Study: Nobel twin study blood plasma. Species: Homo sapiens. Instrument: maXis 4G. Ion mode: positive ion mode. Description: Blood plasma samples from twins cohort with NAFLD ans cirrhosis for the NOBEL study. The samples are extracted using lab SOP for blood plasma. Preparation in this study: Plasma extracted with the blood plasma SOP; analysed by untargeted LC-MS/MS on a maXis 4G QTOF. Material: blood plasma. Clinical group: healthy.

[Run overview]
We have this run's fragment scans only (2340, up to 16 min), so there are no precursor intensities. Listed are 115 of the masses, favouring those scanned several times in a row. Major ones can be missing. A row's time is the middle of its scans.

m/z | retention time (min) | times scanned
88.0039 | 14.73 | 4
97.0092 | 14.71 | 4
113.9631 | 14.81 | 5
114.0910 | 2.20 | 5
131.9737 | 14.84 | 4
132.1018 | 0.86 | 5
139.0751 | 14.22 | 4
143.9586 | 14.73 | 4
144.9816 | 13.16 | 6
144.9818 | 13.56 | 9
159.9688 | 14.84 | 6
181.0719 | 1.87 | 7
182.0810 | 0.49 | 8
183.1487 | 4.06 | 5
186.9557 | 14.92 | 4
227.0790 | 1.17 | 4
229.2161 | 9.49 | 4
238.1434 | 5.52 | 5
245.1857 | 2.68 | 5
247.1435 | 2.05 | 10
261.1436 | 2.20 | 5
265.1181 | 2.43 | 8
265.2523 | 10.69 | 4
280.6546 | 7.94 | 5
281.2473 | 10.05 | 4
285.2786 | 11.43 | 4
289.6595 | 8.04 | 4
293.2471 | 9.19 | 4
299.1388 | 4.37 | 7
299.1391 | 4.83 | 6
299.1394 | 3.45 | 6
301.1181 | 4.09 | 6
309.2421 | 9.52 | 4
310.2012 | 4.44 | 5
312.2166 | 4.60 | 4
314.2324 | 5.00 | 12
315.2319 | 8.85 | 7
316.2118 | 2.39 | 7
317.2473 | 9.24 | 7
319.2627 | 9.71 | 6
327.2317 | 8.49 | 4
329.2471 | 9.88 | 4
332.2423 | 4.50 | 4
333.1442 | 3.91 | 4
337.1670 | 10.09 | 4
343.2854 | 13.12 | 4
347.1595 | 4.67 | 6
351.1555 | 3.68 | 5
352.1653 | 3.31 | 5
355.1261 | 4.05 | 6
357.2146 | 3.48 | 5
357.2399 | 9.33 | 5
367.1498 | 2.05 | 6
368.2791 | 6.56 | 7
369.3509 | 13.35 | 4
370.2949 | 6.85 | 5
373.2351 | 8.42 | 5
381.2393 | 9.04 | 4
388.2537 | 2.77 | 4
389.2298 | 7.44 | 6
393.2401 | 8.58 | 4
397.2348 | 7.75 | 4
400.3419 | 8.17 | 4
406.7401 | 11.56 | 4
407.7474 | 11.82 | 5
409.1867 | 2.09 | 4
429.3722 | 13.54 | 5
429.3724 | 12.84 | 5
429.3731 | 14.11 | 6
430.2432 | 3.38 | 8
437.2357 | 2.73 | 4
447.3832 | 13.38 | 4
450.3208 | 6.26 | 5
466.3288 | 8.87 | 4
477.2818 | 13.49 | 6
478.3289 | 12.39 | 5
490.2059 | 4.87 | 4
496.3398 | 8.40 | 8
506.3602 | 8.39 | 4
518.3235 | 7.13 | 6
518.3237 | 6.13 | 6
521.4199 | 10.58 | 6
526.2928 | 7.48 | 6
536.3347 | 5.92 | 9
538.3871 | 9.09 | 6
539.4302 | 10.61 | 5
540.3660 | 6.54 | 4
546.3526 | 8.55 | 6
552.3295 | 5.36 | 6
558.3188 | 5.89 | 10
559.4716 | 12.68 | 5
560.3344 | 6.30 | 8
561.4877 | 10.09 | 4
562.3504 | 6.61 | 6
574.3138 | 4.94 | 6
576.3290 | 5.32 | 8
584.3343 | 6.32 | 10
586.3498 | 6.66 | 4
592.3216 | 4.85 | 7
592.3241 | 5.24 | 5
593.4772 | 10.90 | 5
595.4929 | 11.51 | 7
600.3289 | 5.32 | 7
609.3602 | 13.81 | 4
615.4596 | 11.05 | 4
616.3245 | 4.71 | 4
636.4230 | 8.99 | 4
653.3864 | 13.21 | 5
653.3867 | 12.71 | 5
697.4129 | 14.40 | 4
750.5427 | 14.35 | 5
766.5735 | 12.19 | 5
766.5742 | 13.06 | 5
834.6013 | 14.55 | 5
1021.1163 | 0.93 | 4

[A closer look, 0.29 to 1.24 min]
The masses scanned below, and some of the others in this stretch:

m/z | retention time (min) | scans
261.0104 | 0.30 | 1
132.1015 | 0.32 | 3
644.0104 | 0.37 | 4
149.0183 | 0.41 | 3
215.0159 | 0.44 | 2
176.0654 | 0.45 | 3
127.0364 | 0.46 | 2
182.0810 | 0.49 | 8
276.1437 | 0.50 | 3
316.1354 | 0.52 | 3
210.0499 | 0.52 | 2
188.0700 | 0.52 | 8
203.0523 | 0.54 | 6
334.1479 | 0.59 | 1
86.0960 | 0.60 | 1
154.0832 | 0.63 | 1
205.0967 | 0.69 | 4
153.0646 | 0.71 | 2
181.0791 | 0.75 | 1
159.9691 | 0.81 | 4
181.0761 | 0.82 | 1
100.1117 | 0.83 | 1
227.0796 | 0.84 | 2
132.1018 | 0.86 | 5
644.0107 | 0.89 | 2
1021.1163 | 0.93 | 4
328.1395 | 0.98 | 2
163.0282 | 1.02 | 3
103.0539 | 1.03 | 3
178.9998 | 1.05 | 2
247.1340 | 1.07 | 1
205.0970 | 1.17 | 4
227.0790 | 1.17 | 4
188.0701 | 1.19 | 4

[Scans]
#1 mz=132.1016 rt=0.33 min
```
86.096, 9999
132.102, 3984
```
C6H14NO2+; most likely C6H13NO2 as [M+H]+. No structure assigned. (p = 0.99). Class: Carboxylic acids and derivatives.
Annotated peaks: 86.096 C5H12N+ (CH2O2 lost) | 132.102 precursor
Ranked candidates for C6H13NO2 [M+H]+: 2-(propylamino)propanoic acid, CCCNC(C)C(=O)O 0.10 | Leucine, CC(C)CC(N)C(=O)O 0.09 | not listed 0.81

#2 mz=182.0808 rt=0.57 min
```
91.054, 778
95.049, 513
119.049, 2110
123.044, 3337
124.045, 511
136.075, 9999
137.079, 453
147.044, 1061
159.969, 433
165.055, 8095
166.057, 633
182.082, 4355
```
Neutral formula C9H11NO3 ([M+H]+); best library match Tyrosine, SMILES NC(Cc1ccc(O)cc1)C(=O)O. (Organic acids and derivatives > Carboxylic acids and derivatives).
Annotated peaks: 91.054 C7H7+ (C2H5NO3 lost) | 95.049 C6H7O+ (C3H5NO2 lost) | 119.049 C8H7O+ (CH5NO2 lost) | 123.044 C7H7O2+ (C2H5NO lost) | 136.075 C8H10NO+ (CH2O2 lost) | 147.044 C9H7O2+ (H2O + NH3 lost) | 165.055 C9H9O3+ (NH3 lost) | 182.082 precursor

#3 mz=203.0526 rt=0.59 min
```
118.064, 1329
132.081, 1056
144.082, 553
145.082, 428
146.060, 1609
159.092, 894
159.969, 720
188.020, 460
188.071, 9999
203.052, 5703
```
Reads as calcium adduct ion (CaC6H15N2OS+). (p = 0.57)

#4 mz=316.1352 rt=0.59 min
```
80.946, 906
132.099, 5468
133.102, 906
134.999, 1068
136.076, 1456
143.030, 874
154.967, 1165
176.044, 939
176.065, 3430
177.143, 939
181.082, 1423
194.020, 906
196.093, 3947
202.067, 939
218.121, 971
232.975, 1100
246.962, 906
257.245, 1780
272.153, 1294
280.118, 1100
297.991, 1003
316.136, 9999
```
Best ion formula, uncertain: C12H23NNaO7+. This ion alone may not settle the call.

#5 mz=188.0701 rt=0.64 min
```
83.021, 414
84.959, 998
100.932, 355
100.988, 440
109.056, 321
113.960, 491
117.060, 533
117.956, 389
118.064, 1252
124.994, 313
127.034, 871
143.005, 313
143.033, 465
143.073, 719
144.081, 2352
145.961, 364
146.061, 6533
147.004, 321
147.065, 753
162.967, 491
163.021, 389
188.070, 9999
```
Composition C11H10NO2+; not identified further.

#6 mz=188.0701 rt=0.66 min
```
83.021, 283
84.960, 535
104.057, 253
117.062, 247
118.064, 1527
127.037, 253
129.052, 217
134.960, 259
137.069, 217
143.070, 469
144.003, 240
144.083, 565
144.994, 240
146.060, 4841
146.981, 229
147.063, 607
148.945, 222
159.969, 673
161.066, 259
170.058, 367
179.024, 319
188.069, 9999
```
Composition C11H10NO2+; not identified further. (p = 0.99).
Annotated peaks: 118.064 C8H8N+ (C3H2O2 lost) | 146.060 C9H8NO+ (C2H2O lost) | 188.069 precursor

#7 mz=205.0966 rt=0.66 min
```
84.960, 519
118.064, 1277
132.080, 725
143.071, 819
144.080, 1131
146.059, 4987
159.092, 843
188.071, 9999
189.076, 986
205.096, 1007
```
Putatively Tryptophan (C11H12N2O2, [M+H]+): c1[nH]c2ccccc2c1CC(N)C(=O)O The spectrum does not separate it from O=C(O)CNCc1c[nH]c2ccccc12. Class: Indoles and derivatives.
Annotated peaks: 118.064 C8H8N+ (C3H5NO2 lost) | 132.080 C9H10N+ (C2H3NO2 lost) | 144.080 C10H10N+ (CH3NO2 lost) | 146.059 C9H8NO+ (C2H5NO lost) | 159.092 C10H11N2+ (CH2O2 lost) | 205.096 precursor

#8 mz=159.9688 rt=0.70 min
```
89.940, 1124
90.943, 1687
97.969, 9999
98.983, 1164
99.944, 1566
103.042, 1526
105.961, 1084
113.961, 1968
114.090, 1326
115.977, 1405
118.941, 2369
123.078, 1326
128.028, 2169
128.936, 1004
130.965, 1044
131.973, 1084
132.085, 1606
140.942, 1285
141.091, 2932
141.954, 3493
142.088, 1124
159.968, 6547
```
Reads as inorganic or metal-containing ion. (p = 0.65)

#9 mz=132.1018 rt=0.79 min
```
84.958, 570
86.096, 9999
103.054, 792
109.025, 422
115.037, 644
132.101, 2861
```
[M+H]+ of C6H13NO2; a weak lead is Leucine, CC(C)CC(N)C(=O)O or something close to it. (p = 0.54). Class: Carboxylic acids and derivatives. A better scan would help confirm this.
Annotated peaks: 86.096 C5H12N+ (CH2O2 lost) | 132.101 precursor

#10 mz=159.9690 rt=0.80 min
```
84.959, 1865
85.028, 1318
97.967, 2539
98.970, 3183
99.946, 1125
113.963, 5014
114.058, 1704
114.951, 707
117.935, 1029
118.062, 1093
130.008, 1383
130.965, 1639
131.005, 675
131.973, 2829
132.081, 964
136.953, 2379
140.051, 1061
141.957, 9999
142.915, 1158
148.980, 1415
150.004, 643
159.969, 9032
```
Reads as inorganic or metal-containing ion. (p = 0.65)

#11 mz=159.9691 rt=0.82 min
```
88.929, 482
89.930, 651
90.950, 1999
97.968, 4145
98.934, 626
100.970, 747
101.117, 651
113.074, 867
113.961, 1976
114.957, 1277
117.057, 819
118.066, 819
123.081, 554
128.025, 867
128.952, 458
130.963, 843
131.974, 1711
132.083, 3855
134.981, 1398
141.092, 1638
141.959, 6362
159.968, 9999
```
Reads as inorganic or metal-containing ion. (p = 0.65)

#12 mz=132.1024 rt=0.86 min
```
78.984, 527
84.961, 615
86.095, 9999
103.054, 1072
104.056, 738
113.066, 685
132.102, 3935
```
[M+H]+ of C6H13NO2; a weak lead is Leucine, CC(C)CC(N)C(=O)O or something close to it. (p = 0.60). Class: Carboxylic acids and derivatives.
Annotated peaks: 86.095 C5H12N+ (CH2O2 lost) | 132.102 precursor

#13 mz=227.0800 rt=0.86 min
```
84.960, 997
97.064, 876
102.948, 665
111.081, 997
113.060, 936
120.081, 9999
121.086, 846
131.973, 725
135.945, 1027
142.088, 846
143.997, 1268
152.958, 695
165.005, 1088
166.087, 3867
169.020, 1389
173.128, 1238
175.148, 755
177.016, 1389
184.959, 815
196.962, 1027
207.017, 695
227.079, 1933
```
By mass alone: 120.081 C8H10N+, 111.081 C7H11O+. Possible markers: 120.081 (phenylalanine immonium).

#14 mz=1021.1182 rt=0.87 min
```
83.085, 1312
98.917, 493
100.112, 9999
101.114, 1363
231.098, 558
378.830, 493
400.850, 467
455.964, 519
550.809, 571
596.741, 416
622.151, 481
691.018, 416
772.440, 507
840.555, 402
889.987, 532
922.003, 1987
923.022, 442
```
By mass alone: 100.112 C6H14N+, 83.085 C6H11+.

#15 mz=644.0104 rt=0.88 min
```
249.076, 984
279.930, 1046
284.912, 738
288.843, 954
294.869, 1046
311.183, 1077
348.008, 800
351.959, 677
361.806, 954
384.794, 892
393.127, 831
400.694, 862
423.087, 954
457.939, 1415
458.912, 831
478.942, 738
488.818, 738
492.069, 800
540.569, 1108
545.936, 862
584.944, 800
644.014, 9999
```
Reads as inorganic or metal-containing ion. (p = 0.65)

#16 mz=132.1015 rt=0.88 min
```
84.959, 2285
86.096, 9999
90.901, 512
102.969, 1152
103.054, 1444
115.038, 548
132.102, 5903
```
[M+H]+ of C6H13NO2; a weak lead is Leucine, CC(C)CC(N)C(=O)O or something close to it. (p = 0.59). Class: Carboxylic acids and derivatives.
Annotated peaks: 86.096 C5H12N+ (CH2O2 lost) | 132.102 precursor

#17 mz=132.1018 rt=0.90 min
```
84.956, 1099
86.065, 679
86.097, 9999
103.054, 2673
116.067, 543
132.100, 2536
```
[M+H]+ of C6H13NO2; a weak lead is Leucine, CC(C)CC(N)C(=O)O or something close to it. (p = 0.59). Class: Carboxylic acids and derivatives.
Annotated peaks: 86.097 C5H12N+ (CH2O2 lost) | 132.100 precursor

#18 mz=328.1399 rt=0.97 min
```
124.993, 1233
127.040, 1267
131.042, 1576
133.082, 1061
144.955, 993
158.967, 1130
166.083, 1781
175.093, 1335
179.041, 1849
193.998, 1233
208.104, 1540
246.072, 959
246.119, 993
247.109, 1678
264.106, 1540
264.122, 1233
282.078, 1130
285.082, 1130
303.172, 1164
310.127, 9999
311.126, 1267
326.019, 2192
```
Composition C15H22NO7+; not identified further. A better scan would help confirm this.

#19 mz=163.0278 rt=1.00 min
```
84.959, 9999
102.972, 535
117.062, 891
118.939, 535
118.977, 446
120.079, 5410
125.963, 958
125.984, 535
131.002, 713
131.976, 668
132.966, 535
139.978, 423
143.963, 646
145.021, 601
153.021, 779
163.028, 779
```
Reads as inorganic or metal-containing ion. (p = 0.80)

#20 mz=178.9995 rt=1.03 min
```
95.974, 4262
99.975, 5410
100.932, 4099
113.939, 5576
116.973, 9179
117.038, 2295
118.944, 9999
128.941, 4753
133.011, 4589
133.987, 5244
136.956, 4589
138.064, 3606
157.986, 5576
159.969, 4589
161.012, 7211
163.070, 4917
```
Reads as inorganic or metal-containing ion. (p = 0.65)

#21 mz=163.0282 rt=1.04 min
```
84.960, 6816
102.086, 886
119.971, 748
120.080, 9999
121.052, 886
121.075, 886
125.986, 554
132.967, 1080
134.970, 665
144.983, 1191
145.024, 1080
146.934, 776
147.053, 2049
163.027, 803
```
Reads as inorganic or metal-containing ion. A better scan would help confirm this. (p = 0.78)

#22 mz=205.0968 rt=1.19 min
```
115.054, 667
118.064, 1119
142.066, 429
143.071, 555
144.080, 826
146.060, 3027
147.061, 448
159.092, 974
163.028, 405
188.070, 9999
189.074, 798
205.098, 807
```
Tryptophan, C11H12N2O2, [M+H]+, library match (level 2). SMILES C(=O)(O)C(N)Cc1c[nH]c2ccccc12 The spectrum does not separate it from O=C(O)CNCc1c[nH]c2ccccc12. Class: Organoheterocyclic compounds / Indoles and derivatives.
Annotated peaks: 115.054 C9H7+ (C2H6N2O2 lost) | 118.064 C8H8N+ (C3H5NO2 lost) | 144.080 C10H10N+ (CH3NO2 lost) | 146.060 C9H8NO+ (C2H5NO lost) | 159.092 C10H11N2+ (CH2O2 lost) | 188.070 C11H10NO2+ (NH3 lost) | 205.098 precursor

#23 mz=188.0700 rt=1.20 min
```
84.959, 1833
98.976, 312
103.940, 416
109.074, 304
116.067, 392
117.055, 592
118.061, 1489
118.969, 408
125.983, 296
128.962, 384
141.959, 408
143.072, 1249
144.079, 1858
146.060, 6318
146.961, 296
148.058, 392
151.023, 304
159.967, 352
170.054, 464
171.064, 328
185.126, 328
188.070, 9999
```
Elutes with scan 22, and the two masses fit one molecule, C11H12N2O2, as [M+H]+ there and [M+H-NH3]+ here. So this ion is probably C11H10NO2+.
Annotated peaks: 143.072 C10H9N+• | 146.060 C9H8NO+ (C2H2O lost) | 188.070 precursor

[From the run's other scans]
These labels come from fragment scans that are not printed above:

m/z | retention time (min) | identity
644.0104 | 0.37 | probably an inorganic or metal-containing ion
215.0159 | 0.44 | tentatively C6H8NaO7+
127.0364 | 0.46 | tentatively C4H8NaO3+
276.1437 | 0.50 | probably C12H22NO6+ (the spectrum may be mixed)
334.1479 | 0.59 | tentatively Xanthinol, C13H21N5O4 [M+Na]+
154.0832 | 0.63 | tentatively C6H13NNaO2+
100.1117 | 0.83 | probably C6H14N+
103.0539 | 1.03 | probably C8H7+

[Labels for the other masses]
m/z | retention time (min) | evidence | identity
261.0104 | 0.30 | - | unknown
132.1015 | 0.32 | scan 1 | probably C6H13NO2 [M+H]+
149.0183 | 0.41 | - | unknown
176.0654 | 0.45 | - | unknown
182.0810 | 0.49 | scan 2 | putatively Tyrosine, C9H11NO3 [M+H]+
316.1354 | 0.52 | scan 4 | tentatively C12H23NNaO7+
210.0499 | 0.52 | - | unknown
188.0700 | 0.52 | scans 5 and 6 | probably C11H10NO2+
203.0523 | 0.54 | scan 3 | probably a calcium adduct ion
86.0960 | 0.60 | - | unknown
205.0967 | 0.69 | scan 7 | putatively Tryptophan or an isomer, C11H12N2O2 [M+H]+
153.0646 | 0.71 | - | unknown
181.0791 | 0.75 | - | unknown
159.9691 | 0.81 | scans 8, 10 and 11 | probably an inorganic or metal-containing ion
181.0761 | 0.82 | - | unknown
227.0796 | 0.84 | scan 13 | unknown
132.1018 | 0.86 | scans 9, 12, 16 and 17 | tentatively Leucine or an isomer, C6H13NO2 [M+H]+
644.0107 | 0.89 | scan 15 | probably an inorganic or metal-containing ion
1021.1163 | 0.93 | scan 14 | unknown
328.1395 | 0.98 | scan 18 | probably C15H22NO7+
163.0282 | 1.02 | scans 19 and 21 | probably an inorganic or metal-containing ion
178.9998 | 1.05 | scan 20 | probably an inorganic or metal-containing ion
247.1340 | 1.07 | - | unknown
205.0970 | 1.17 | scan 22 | putatively Tryptophan or an isomer, C11H12N2O2 [M+H]+
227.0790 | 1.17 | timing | probably [M+Na]+ of the molecule that gives 205.0970 (putatively Tryptophan or an isomer)
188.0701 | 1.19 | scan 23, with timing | probably [M+H-NH3]+ of the molecule that gives 205.0970 (putatively Tryptophan or an isomer)

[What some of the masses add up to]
- At 1.17 min, 3 masses probably come from one molecule, putatively Tryptophan or an isomer (C11H12N2O2): 205.0970 [M+H]+, 227.0790 [M+Na]+ and 188.0701 [M+H-NH3]+.